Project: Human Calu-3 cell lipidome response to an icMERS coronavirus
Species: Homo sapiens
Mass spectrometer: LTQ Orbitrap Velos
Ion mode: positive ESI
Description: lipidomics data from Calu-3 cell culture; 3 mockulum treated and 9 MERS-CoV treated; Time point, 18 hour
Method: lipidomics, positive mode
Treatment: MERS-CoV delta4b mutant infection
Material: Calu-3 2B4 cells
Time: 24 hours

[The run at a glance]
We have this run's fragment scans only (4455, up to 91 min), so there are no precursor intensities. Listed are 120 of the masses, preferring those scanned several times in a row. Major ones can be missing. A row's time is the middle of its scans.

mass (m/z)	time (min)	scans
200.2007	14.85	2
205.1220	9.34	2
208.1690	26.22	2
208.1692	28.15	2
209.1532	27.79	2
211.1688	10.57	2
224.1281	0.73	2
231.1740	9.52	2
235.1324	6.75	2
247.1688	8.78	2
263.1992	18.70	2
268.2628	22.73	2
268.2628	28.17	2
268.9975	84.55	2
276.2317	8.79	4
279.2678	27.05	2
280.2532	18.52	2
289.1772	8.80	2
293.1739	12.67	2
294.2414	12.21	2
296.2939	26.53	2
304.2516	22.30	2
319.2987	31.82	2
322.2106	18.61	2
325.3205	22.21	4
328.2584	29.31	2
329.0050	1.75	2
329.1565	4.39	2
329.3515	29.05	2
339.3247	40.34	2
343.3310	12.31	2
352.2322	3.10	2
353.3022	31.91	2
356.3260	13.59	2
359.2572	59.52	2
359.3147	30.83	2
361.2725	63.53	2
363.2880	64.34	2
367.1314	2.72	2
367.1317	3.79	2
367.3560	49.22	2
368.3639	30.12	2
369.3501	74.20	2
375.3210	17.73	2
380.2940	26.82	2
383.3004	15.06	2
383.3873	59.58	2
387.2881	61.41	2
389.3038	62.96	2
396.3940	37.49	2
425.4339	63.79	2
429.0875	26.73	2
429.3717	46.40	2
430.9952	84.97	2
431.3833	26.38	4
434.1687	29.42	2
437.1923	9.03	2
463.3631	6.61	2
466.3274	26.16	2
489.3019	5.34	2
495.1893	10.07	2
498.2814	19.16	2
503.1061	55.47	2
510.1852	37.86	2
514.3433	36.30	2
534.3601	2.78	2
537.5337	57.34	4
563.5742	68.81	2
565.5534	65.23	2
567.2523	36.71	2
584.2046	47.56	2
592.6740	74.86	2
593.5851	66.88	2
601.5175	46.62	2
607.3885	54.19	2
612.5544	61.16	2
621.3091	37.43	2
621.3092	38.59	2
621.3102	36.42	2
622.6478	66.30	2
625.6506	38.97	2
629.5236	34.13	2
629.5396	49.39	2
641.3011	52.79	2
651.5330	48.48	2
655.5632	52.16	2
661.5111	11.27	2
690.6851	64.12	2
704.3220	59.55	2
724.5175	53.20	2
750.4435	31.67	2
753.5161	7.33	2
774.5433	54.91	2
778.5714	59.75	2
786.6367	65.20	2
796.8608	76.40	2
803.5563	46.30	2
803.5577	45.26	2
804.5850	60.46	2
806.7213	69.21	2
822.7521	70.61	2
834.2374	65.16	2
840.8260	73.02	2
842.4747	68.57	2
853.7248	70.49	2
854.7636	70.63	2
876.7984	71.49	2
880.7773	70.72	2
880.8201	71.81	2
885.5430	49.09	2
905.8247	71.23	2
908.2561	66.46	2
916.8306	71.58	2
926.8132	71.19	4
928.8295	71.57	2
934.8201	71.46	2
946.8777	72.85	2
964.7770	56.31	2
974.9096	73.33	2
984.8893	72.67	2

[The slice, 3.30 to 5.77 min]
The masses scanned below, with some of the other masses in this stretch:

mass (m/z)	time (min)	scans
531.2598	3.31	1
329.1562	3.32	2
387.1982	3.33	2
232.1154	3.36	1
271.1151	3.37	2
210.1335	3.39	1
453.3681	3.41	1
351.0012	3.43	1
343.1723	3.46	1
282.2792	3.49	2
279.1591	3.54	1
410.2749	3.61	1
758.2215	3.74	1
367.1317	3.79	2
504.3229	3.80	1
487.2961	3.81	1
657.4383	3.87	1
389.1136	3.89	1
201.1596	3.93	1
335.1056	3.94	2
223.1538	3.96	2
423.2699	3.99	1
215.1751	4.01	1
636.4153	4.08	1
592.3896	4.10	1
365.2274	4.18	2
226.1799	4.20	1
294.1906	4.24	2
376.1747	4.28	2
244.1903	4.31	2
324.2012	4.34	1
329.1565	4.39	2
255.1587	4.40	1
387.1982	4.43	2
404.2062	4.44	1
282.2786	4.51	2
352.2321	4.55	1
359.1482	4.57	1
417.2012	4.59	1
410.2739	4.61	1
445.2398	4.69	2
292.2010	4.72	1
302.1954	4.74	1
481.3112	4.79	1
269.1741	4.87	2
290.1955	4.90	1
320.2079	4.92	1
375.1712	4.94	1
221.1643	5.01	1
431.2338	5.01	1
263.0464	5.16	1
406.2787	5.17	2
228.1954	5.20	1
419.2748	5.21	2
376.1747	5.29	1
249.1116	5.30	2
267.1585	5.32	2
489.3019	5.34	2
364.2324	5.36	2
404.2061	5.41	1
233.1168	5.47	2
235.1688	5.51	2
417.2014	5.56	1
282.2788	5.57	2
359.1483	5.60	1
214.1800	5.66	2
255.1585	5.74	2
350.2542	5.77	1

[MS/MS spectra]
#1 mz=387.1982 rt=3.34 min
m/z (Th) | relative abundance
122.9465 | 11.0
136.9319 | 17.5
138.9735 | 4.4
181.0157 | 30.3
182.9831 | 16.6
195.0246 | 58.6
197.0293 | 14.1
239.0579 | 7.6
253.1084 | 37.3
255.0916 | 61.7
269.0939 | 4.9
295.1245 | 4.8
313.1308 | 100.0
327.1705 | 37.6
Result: Best ion formula, uncertain: C17H32NaO8+. This scan alone may not settle the call. Much of the strong signal is not assigned to this ion.

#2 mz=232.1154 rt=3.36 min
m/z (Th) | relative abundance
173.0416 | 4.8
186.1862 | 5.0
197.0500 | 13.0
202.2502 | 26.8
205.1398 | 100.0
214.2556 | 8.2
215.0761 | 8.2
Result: Best ion formula, uncertain: C8H19NNaO5+. Another ion of the same compound would help confirm this.

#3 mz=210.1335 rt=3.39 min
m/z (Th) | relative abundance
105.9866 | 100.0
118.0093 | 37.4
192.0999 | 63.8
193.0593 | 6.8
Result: Best ion formula, uncertain: C8H20NO5+. This scan alone may not settle the call. Much of the strong signal is not assigned to this ion.

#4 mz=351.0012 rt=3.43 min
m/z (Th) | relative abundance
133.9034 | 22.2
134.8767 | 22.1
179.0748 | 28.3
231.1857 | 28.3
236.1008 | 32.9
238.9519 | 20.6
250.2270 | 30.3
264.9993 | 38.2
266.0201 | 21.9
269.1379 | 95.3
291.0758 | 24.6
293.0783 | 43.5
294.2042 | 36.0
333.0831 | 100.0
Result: Reads as salt cluster ion (C8H12O8Na5+). This scan alone may not settle the call.

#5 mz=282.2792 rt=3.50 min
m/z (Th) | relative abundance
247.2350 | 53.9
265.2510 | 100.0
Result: Best ion formula, uncertain: C18H36NO+. This scan alone may not settle the call.
Peak assignments: 265.2510 C18H33O+

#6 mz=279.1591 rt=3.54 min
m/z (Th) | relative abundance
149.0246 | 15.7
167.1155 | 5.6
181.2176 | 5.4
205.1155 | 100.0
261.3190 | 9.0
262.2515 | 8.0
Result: The ion is C16H23O4+. This scan alone may not settle the call. Much of the strong signal is not assigned to this ion.

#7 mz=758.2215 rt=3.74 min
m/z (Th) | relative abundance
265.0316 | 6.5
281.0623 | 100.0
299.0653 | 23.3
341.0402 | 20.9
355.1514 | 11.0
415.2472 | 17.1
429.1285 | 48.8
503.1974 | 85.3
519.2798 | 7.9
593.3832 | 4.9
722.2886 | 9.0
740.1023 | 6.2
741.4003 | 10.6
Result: Likely siloxane background ion. This scan alone may not settle the call.

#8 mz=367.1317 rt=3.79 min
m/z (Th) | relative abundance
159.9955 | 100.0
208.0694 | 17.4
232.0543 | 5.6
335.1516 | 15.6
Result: The ion is C17H23N2O5S+. This scan alone may not settle the call. Much of the strong signal is not assigned to this ion.

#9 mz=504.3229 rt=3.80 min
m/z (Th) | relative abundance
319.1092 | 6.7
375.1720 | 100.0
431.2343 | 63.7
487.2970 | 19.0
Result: Best ion formula, uncertain: C29H47NO4P+.
Chance of each structure for C29H43O4P [M+NH4]+: CC(C)(C)c1cc2c(c(C(C)(C)C)c1)OP(=O)(O)Oc1c(cc(C(C)(C)C)cc1C(C)(C)C)C2: 47%; something else: 53%
Peak assignments: 319.1092 C17H20O4P+; 375.1720 C21H28O4P+; 431.2343 C25H36O4P+; 487.2970 C29H44O4P+

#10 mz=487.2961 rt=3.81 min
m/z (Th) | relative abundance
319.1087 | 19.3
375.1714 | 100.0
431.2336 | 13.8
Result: Tentatively CC(C)(C)c1cc2c(c(C(C)(C)C)c1)OP(=O)(O)Oc1c(cc(C(C)(C)C)cc1C(C)(C)C)C2 (C29H43O4P, [M+H]+). Class: Organic phosphoric acids and derivatives.
Chance of each structure for C29H43O4P [M+H]+: CC(C)(C)c1cc2c(c(C(C)(C)C)c1)OP(=O)(O)Oc1c(cc(C(C)(C)C)cc1C(C)(C)C)C2: 52%; something else: 48%
Peak assignments: 319.1087 C17H20O4P+; 375.1714 C21H28O4P+; 431.2336 C25H36O4P+

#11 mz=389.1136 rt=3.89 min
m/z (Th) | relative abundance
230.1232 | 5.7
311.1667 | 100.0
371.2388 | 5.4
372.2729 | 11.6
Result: The ion is C17H22N2NaO5S+. Another ion of the same compound would help confirm this. Much of the strong signal is not assigned to this ion.

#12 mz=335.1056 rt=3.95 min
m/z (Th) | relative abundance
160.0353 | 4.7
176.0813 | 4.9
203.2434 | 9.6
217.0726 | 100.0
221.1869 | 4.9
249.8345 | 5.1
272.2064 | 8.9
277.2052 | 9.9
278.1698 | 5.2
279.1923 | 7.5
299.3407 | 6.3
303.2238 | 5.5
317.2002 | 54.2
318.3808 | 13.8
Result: Likely Penicillin G, CC1(C)SC2C(NC(=O)Cc3ccccc3)C(=O)N2C1C(=O)O or a close isomer (C16H18N2O4S, [M+H]+). This scan alone may not settle the call.
Peak assignments: 217.0726 C12H11NO3+•

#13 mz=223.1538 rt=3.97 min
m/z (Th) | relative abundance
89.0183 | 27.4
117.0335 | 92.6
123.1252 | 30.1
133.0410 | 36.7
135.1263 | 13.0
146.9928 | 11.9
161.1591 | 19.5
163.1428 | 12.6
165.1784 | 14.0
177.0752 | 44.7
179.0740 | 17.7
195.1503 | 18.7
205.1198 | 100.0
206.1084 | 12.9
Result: The ion is C10H23O5+. This scan alone may not settle the call. Much of the strong signal is not assigned to this ion.

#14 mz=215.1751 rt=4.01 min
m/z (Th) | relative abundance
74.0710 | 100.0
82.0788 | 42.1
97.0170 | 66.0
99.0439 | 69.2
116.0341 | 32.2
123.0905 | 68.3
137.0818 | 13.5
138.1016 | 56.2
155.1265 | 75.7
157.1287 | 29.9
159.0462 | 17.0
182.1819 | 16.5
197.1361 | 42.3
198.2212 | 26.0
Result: Best ion formula, uncertain: C11H23N2O2+. This scan alone may not settle the call. Much of the strong signal is not assigned to this ion.

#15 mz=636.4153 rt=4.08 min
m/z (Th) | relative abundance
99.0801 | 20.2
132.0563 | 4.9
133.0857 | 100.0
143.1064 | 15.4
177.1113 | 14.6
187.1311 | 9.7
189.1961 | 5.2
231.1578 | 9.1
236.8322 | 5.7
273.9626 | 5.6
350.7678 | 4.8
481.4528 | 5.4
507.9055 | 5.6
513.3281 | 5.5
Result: Best ion formula, uncertain: C28H62NO14+.
Chance of each structure for C28H58O14 [M+NH4]+: OCCOCCOCCOCCOCCOCCOCCCCOCCOCCOCCOCCOCCOCCO (in silico): 8%; OCCOCCOCCOCCOCCOCCCCOCCOCCOCCOCCOCCOCCOCCO (in silico): 3%; something else: 89%
Peak assignments: 99.0801 C6H11O+; 133.0857 C6H13O3+; 143.1064 C8H15O2+; 177.1113 C8H17O4+; 231.1578 C12H23O4+

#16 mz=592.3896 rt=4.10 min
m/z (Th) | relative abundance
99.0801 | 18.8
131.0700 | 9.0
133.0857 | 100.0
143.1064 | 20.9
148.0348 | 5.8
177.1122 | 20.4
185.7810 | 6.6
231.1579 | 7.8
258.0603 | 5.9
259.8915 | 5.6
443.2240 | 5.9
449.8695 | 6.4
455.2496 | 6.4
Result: Best ion formula, uncertain: C26H58NO13+.
Chance of each structure for C26H54O13 [M+NH4]+: OCCOCCOCCOCCOCCOCCCCOCCOCCOCCOCCOCCOCCO: 12%; something else: 88%
Peak assignments: 99.0801 C6H11O+; 131.0700 C6H11O3+; 133.0857 C6H13O3+; 143.1064 C8H15O2+; 177.1122 C8H17O4+; 231.1579 C12H23O4+; 258.0603 C10H12NO7+

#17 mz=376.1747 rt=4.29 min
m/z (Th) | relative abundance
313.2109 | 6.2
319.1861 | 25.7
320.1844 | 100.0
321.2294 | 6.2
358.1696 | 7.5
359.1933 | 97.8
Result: Best ion formula, uncertain: C20H26NO6+. This scan alone may not settle the call. Much of the strong signal is not assigned to this ion.

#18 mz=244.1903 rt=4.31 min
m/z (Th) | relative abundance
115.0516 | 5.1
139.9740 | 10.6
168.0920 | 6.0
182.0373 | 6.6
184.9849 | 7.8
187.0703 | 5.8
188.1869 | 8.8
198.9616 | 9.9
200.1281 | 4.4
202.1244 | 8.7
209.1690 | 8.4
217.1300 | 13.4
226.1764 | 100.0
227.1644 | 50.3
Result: Best ion formula, uncertain: C13H26NO3+.

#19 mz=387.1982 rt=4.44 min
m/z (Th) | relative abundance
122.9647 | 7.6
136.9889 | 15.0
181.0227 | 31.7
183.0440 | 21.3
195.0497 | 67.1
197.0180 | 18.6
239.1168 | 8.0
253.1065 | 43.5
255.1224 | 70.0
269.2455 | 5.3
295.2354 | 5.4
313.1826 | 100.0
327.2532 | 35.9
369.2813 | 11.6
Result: Best ion formula, uncertain: C17H32NaO8+. This scan alone may not settle the call.

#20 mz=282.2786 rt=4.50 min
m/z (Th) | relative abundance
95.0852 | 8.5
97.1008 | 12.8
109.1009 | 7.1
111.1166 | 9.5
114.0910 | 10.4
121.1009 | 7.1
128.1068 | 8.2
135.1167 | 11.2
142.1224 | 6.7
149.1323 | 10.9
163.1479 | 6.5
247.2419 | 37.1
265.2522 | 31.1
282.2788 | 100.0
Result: Tentatively the lipid FA 18:1 amide (C18H35NO, [M+H]+).
Peak assignments: 95.0852 C7H11+; 97.1008 C7H13+; 109.1009 C8H13+; 111.1166 C8H15+; 114.0910 C6H12NO+; 121.1009 C9H13+; 128.1068 C7H14NO+; 135.1167 C10H15+; 142.1224 C8H16NO+; 149.1323 C11H17+; 247.2419 C18H31+; 265.2522 C18H33O+; 282.2788 C18H36NO+ precursor

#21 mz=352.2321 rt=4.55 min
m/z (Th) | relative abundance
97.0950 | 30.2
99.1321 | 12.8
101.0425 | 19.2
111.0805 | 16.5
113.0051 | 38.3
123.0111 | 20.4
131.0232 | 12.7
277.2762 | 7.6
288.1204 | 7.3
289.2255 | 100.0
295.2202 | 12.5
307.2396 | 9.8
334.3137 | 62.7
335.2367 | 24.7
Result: Best ion formula, uncertain: C16H34NO7+. This scan alone may not settle the call.

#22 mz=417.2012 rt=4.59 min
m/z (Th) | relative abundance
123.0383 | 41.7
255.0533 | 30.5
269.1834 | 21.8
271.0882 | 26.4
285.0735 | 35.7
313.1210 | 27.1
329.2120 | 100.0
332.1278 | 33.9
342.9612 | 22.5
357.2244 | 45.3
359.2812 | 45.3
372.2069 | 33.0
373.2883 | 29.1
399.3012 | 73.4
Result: Best ion formula, uncertain: C22H29N2O6+.

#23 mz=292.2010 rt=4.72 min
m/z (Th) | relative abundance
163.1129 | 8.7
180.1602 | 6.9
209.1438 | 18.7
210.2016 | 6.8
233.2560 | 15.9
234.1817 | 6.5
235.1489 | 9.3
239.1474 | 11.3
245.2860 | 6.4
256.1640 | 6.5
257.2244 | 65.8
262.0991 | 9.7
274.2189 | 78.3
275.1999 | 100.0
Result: Best ion formula, uncertain: C16H26N3O2+. This scan alone may not settle the call.

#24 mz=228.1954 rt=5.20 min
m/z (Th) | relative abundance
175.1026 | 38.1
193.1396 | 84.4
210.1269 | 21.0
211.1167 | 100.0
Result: Best ion formula, uncertain: C13H26NO2+. This scan alone may not settle the call. Much of the strong signal is not assigned to this ion.

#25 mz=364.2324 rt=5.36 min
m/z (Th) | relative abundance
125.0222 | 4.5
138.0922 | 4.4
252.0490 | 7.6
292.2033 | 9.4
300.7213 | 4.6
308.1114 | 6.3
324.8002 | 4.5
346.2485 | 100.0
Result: Best ion formula, uncertain: C17H34NO7+. Another ion of the same compound would help confirm this. Much of the strong signal is not assigned to this ion.

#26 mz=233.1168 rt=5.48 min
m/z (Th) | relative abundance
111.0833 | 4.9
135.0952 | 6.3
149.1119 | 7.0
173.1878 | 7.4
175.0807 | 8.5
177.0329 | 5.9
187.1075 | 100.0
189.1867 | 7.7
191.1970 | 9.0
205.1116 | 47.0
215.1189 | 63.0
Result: The ion is C14H17O3+. This scan alone may not settle the call.

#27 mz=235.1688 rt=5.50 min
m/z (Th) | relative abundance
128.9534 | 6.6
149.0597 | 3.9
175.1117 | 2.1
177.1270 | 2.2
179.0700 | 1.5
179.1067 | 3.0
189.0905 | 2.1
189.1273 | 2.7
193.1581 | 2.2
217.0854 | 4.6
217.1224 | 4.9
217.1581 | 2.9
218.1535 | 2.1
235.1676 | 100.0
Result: Best ion formula, uncertain: C15H23O2+.
Peak assignments: 149.0597 C9H9O2+; 175.1117 C12H15O+; 177.1270 C12H17O+; 179.1067 C11H15O2+; 189.1273 C13H17O+; 193.1581 C13H21O+; 217.1581 C15H21O+; 235.1676 C15H23O2+ precursor

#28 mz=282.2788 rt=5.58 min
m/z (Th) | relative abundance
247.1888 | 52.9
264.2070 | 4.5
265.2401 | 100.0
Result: Best ion formula, uncertain: C18H36NO+.

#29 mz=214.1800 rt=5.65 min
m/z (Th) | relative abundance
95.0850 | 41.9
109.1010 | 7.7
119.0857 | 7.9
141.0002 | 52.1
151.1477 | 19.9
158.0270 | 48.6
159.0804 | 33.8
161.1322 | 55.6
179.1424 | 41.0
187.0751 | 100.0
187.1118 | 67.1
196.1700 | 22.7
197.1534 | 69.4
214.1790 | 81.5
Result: The ion is C12H24NO2+.

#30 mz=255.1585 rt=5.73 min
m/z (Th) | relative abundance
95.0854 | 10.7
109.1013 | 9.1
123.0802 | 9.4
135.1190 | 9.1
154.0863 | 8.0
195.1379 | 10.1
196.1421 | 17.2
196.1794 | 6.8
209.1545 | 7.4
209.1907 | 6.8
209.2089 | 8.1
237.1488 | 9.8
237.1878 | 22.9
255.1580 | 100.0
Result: Best ion formula, uncertain: C14H23O4+.

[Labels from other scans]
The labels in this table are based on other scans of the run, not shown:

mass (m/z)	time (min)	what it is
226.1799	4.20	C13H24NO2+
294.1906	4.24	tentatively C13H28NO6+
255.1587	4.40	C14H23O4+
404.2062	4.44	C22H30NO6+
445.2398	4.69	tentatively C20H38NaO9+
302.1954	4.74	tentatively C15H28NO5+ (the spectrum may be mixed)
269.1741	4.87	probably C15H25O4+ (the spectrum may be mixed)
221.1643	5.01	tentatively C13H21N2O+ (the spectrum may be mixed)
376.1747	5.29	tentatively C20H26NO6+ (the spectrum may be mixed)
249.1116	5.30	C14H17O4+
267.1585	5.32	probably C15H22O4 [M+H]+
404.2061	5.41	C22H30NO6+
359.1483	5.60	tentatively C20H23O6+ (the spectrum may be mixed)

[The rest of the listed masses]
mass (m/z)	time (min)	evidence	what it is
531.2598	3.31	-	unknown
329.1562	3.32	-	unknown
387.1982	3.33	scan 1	tentatively C17H32NaO8+ (the spectrum may be mixed)
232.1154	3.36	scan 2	tentatively C8H19NNaO5+
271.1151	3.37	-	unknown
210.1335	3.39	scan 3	tentatively C8H20NO5+ (the spectrum may be mixed)
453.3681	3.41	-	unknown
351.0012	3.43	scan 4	probably a salt cluster ion
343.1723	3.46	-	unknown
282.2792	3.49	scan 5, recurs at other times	tentatively C18H36NO+ (perhaps background, or a peak's tail)
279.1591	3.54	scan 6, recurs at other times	probably C16H23O4+ (the spectrum may be mixed) (perhaps background, or a peak's tail)
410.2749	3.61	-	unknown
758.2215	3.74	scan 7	probably a siloxane background ion
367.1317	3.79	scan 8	probably C17H23N2O5S+ (the spectrum may be mixed)
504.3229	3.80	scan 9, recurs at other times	tentatively C29H47NO4P+ (perhaps background, or a peak's tail)
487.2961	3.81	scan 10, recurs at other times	tentatively CC(C)(C)c1cc2c(c(C(C)(C)C)c1)OP(=O)(O)Oc1c(cc(C(C)(C)C)cc1C(C)(C)C)C2, C29H43O4P [M+H]+, usually a lab contaminant (perhaps background, or a peak's tail)
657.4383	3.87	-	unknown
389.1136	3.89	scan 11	probably C17H22N2NaO5S+ (the spectrum may be mixed)
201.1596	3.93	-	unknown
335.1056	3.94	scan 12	likely Penicillin G or an isomer, C16H18N2O4S [M+H]+
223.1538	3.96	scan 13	probably C10H23O5+ (the spectrum may be mixed)
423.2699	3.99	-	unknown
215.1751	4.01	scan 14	tentatively C11H23N2O2+ (the spectrum may be mixed)
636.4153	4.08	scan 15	tentatively C28H62NO14+
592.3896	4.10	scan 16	tentatively C26H58NO13+
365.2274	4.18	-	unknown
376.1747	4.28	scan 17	tentatively C20H26NO6+ (the spectrum may be mixed)
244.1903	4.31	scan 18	tentatively C13H26NO3+
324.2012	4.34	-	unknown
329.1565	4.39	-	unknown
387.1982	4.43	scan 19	tentatively C17H32NaO8+
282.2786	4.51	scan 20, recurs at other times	tentatively FA 18:1 amide, C18H35NO [M+H]+, usually a lab contaminant (perhaps background, or a peak's tail)
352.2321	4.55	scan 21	tentatively C16H34NO7+
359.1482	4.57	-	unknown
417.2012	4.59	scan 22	tentatively C22H29N2O6+
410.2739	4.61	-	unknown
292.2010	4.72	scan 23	tentatively C16H26N3O2+
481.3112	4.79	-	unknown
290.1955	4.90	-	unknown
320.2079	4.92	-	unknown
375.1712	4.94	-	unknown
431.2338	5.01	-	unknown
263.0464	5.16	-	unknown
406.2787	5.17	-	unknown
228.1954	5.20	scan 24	tentatively C13H26NO2+ (the spectrum may be mixed)
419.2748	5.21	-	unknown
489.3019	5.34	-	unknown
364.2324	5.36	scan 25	tentatively C17H34NO7+ (the spectrum may be mixed)
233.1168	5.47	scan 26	probably C14H17O3+
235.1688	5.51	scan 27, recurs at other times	tentatively C15H23O2+ (perhaps background, or a peak's tail)
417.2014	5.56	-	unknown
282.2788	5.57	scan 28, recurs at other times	tentatively C18H36NO+ (perhaps background, or a peak's tail)
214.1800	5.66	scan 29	probably C12H24NO2+
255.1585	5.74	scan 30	tentatively C14H23O4+
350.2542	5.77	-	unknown